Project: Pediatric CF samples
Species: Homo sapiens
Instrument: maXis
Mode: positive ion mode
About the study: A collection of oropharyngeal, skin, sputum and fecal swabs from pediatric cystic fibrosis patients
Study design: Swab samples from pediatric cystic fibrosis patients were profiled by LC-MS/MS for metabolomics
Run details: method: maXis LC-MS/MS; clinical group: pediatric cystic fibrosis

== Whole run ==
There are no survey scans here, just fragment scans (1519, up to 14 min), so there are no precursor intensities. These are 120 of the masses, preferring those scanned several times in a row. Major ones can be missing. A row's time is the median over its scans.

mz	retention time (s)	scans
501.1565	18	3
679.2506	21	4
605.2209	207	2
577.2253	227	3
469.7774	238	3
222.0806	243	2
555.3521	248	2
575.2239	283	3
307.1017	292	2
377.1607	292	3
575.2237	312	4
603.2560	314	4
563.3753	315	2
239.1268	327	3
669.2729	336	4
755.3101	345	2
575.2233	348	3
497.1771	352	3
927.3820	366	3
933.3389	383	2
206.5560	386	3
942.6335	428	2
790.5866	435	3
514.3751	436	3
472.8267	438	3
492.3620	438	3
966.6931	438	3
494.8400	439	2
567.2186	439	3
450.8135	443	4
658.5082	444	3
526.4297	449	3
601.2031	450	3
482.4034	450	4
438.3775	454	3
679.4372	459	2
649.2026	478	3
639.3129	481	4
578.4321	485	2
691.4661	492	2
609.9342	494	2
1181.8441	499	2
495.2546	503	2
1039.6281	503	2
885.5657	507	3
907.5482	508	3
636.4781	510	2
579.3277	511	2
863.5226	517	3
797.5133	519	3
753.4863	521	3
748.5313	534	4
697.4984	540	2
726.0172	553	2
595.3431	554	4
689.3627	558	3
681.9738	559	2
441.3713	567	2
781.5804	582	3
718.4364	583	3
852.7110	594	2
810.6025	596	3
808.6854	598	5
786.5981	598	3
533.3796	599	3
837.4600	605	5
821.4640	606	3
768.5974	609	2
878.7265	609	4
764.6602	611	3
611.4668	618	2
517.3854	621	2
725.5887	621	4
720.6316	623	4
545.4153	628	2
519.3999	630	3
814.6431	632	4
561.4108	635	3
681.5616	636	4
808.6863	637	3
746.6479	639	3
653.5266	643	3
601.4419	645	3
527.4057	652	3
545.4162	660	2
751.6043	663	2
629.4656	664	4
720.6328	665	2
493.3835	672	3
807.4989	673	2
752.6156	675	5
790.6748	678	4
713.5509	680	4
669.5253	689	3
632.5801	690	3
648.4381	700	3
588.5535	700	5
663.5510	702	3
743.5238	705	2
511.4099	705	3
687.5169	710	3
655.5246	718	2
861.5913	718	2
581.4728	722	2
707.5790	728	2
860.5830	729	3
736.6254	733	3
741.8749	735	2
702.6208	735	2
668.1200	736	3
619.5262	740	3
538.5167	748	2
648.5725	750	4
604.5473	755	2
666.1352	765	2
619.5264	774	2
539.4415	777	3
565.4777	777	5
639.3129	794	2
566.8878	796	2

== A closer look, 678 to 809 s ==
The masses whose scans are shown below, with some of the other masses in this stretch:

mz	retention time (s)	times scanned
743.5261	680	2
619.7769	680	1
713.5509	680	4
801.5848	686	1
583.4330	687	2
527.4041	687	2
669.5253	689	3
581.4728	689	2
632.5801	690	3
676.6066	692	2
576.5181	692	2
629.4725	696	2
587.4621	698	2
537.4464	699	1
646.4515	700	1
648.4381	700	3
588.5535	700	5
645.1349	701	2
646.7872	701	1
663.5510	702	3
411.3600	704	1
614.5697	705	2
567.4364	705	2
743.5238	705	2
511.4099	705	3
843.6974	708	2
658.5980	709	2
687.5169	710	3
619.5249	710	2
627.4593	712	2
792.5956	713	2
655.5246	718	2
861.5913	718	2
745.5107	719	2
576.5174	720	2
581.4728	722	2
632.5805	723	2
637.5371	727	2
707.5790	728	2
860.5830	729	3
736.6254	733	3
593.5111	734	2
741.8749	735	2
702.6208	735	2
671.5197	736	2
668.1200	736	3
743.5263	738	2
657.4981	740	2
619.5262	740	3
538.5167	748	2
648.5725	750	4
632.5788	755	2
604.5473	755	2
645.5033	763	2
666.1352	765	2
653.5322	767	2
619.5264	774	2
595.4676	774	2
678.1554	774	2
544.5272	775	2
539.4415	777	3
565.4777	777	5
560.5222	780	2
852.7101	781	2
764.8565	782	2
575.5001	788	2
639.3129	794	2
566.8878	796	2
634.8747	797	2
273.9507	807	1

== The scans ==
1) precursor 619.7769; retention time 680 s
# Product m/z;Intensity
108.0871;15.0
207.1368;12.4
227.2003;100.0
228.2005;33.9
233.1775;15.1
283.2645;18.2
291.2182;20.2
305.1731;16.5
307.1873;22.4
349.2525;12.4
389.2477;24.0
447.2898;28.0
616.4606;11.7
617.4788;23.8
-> Not annotated.

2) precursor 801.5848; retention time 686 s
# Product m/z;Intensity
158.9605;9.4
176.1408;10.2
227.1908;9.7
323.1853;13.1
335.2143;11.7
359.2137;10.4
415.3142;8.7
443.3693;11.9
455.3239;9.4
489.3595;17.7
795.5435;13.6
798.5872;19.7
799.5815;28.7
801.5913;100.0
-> Unassigned.

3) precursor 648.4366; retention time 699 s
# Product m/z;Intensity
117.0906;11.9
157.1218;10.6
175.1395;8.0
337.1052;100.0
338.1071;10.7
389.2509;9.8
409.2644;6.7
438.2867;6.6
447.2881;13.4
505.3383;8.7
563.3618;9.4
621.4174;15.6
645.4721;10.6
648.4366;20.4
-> Fragments with one fitting formula: 157.1218 C9H17O2+, 117.0906 C6H13O2+.

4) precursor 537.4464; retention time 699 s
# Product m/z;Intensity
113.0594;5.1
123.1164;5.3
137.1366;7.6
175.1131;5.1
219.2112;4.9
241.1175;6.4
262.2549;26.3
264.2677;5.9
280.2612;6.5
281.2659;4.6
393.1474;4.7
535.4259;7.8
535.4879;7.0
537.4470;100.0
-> The ion is C31H62NaO5+. This ion alone may not settle the call.

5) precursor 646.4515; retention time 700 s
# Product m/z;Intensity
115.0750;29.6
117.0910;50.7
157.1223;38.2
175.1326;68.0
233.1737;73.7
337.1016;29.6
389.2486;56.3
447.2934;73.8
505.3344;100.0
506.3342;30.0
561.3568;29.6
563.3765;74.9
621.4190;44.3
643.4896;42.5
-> Fragments with one fitting formula: 157.1223 C9H17O2+, 117.0910 C6H13O2+.

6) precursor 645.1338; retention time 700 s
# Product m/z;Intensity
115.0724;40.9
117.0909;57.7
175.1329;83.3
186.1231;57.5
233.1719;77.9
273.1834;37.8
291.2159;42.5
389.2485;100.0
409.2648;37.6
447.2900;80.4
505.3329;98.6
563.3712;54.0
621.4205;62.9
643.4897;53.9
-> Fragments with one fitting formula: 117.0909 C6H13O2+.

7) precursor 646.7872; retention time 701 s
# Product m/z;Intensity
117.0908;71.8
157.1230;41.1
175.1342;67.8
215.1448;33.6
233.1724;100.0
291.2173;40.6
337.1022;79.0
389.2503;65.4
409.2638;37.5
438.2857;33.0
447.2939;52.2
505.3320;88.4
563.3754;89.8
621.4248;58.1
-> Fragments with one fitting formula: 117.0908 C6H13O2+.

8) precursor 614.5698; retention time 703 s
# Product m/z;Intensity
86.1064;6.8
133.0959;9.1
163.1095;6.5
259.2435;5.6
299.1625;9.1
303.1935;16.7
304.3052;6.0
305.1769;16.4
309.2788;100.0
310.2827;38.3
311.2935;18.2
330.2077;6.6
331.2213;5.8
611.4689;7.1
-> Ion formula probably C37H76NO5+. Confidence 0.71.
Fragment ions: m/z 309.2788 C20H37O2+ | m/z 311.2935 C20H39O2+

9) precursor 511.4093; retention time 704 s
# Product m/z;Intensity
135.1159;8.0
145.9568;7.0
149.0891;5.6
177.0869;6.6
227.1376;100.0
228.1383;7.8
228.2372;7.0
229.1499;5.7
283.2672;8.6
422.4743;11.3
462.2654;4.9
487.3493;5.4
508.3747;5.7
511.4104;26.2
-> Fragments with one fitting formula: 135.1159 C10H15+. Formula candidates: C29H55N2O5+, score 0.16.

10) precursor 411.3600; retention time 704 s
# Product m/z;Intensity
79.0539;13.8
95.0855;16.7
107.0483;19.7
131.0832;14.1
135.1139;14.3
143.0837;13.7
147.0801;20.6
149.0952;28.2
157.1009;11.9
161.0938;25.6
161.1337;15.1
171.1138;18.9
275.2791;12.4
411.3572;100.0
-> Fragments with one fitting formula: 157.1009 C12H13+, 95.0855 C7H11+, 79.0539 C6H7+.

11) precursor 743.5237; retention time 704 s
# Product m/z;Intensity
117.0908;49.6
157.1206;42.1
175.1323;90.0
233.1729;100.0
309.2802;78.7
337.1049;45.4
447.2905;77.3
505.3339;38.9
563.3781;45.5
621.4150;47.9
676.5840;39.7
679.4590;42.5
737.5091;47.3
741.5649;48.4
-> Fragments with one fitting formula: 117.0908 C6H13O2+.

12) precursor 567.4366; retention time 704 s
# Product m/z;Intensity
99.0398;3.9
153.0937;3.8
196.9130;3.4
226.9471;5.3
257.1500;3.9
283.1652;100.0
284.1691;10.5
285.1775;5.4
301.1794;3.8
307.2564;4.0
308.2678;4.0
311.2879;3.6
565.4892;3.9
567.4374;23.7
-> Ion formula probably C37H59O4+. This scan alone may not settle the call. Much of the strong signal is not assigned to this ion.

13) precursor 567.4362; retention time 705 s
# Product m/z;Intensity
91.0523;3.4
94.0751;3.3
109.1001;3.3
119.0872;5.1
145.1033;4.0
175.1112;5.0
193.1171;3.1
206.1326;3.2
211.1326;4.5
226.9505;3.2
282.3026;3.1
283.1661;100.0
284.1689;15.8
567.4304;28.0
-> Ion formula probably C37H59O4+. This scan alone may not settle the call. Much of the strong signal is not assigned to this ion.

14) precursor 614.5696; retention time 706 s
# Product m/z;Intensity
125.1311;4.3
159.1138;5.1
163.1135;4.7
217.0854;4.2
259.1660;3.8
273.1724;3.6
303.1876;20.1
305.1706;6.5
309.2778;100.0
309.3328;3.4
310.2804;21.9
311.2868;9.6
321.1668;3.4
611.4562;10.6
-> Ion formula probably C37H76NO5+. Confidence 0.57.
Fragment ions: m/z 309.2778 C20H37O2+

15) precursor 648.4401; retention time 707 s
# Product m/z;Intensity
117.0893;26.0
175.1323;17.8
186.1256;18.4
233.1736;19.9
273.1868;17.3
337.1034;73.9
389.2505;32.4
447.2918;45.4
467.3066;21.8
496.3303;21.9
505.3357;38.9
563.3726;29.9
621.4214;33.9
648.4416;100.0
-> Unknown.

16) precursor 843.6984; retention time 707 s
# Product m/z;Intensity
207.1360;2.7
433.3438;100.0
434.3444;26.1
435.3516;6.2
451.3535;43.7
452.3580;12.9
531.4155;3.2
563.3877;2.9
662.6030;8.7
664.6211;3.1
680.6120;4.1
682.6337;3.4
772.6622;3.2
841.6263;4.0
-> Ion formula probably C58H92NaO2+. Confidence 0.85.

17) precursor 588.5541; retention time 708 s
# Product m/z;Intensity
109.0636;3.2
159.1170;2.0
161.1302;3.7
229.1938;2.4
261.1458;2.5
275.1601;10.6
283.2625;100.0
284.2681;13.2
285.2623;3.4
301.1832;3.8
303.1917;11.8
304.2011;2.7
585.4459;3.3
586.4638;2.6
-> C35H74NO5+; most likely C35H70O5 as [M+NH4]+. No structure assigned. Confidence 0.86.
Fragment ions: m/z 283.2625 C18H35O2+
Possible structures for C35H70O5 [M+NH4]+ (probability): 2-[2-(2-tridecoxyethoxy)ethoxy]ethyl hexadecanoate, CCCCCCCCCCCCCCCC(=O)OCCOCCOCCOCCCCCCCCCCCCC (0.52) | none of these (0.48)

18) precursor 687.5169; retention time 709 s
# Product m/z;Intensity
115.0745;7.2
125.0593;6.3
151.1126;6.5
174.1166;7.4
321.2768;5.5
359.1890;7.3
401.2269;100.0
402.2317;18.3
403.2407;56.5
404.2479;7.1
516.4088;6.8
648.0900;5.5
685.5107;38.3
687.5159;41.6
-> Fragments with one fitting formula: 125.0593 C7H9O2+.

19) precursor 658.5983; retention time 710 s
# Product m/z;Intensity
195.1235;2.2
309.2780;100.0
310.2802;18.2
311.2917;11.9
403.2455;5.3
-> Ion formula probably C39H80NO6+. Confidence 0.59.
Fragment ions: m/z 309.2780 C20H37O2+
Possible structures for C39H76O6 [M+NH4]+ (probability): CCCCCCCCC=CCCCCCCCC(=O)OCCOCCOCCOCCOCCCCCCCCCCCCC (in silico) (0.15) | none of these (0.85)

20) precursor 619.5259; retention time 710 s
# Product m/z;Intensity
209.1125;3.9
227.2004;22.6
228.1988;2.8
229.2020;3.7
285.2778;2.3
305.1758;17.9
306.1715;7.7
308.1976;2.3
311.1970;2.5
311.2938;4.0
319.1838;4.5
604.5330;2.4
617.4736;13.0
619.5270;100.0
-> Ion formula probably C39H71O5+. This scan alone may not settle the call.

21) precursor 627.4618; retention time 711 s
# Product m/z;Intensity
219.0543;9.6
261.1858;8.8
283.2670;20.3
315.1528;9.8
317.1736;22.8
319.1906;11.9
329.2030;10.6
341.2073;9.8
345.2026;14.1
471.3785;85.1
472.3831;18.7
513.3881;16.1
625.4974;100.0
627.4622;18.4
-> Unknown.

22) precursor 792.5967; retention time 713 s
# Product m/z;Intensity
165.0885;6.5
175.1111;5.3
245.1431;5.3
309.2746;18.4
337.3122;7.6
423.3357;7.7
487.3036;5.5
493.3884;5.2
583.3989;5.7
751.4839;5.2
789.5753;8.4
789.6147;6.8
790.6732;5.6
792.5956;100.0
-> Ion formula probably C44H83NNaO9+. This ion alone may not settle the call.

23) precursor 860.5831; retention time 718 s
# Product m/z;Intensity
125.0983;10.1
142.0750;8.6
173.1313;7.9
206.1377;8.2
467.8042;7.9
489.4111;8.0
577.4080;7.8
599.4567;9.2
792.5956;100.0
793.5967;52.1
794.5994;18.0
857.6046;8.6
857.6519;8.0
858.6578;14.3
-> Fragments with one fitting formula: 173.1313 C13H17+.

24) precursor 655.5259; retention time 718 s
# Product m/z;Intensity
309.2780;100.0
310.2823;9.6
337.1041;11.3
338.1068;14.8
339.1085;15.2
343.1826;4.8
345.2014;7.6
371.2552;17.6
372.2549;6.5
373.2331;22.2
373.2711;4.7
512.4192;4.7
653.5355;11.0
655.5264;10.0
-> Ion formula probably C42H71O5+. This scan alone may not settle the call. Confidence 0.87.
Fragment ions: m/z 309.2780 C20H37O2+ | m/z 371.2552 C24H35O3+ | m/z 373.2711 C24H37O3+ | m/z 655.5264 precursor

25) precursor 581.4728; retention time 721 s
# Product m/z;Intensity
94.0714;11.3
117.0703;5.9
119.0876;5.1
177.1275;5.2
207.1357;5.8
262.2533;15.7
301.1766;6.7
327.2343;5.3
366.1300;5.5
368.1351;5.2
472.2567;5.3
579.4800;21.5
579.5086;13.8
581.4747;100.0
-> Ion formula probably C33H66NaO6+. This ion alone may not settle the call.

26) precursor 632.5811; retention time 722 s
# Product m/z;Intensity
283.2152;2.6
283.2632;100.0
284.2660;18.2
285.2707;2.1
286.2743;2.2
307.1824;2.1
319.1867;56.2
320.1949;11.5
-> [M+NH4]+ of C37H74O6; a weak lead is CCCCCCCCCCCCCCCC(=O)OCCOCCOCCOCCOCCCCCCCCCCCCC or something close to it. Confidence 0.51. Class: Fatty Acyls.
Fragment ions: m/z 283.2632 C18H35O2+
Possible structures for C37H74O6 [M+NH4]+ (probability): CCCCCCCCCCCCCCCC(=O)OCCOCCOCCOCCOCCCCCCCCCCCCC (0.39) | none of these (0.61)

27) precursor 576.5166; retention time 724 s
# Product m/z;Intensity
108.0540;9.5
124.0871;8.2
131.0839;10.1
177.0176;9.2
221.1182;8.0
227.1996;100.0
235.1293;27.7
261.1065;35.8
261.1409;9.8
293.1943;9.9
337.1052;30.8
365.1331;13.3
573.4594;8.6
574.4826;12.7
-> Ion formula probably C33H70NO6+. This scan alone may not settle the call.

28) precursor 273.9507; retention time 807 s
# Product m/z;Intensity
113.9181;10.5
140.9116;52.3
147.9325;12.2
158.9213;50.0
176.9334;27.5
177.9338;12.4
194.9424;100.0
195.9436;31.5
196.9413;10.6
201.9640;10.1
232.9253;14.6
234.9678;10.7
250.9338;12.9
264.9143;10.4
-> Likely inorganic or metal-containing ion. Confidence 0.65.

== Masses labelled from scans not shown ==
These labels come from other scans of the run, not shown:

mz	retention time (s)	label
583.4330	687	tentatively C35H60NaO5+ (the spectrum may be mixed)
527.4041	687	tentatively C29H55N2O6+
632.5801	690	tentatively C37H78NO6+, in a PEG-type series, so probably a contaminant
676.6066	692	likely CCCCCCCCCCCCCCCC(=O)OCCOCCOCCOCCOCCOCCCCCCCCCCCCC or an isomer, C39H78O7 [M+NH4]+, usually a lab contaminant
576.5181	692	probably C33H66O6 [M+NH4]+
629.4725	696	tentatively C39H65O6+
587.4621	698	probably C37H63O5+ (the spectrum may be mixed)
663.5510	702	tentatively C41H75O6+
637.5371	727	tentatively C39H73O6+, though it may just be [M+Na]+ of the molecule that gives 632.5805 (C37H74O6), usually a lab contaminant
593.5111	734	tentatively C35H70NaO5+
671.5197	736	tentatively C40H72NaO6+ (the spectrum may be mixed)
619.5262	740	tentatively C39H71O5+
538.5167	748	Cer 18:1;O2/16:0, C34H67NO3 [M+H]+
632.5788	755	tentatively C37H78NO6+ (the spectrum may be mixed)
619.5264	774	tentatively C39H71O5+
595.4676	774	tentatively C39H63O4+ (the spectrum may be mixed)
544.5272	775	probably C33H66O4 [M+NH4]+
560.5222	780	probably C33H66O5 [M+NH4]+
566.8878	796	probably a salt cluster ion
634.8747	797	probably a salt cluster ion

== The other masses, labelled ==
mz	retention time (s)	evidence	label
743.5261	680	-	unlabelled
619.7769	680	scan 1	unlabelled
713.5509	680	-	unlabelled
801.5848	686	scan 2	unlabelled
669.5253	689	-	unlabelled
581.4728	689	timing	probably [M+Na]+ of the molecule that gives 576.5181 (C33H66O6)
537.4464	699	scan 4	probably C31H62NaO5+
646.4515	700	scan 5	unlabelled
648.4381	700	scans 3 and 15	unlabelled
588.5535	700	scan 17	probably C35H70O5 [M+NH4]+, in a PEG-type series, so probably a contaminant
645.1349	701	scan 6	unlabelled
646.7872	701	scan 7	unlabelled
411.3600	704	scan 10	unlabelled
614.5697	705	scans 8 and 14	tentatively C37H76NO5+
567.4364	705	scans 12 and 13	tentatively C37H59O4+ (the spectrum may be mixed)
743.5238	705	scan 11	unlabelled
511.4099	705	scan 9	unlabelled
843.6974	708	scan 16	tentatively C58H92NaO2+
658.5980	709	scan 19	tentatively C39H80NO6+
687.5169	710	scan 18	unlabelled
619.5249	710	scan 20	tentatively C39H71O5+
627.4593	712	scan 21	unlabelled
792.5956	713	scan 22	tentatively C44H83NNaO9+
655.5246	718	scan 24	tentatively C42H71O5+
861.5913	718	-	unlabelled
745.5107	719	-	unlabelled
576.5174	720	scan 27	tentatively C33H70NO6+
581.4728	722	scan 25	tentatively C33H66NaO6+
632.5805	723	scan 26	tentatively CCCCCCCCCCCCCCCC(=O)OCCOCCOCCOCCOCCCCCCCCCCCCC or an isomer, C37H74O6 [M+NH4]+, usually a lab contaminant
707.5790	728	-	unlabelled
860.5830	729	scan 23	unlabelled
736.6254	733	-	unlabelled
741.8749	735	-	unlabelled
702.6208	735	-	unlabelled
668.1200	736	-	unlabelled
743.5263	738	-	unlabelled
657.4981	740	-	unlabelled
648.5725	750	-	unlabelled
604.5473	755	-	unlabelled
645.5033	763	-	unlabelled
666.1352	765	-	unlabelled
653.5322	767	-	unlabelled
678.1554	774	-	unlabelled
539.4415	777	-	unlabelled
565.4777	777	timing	probably [M+Na]+ of the molecule that gives 560.5222 (C33H66O5)
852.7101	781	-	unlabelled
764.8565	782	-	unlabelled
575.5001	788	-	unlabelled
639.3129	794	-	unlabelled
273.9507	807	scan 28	probably an inorganic or metal-containing ion

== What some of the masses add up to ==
- At 692 s, 2 masses probably come from one molecule, C33H66O6: 576.5181 [M+NH4]+ and 581.4728 [M+Na]+.
- At 780 s, 2 masses probably come from one molecule, C33H66O5: 560.5222 [M+NH4]+ and 565.4777 [M+Na]+.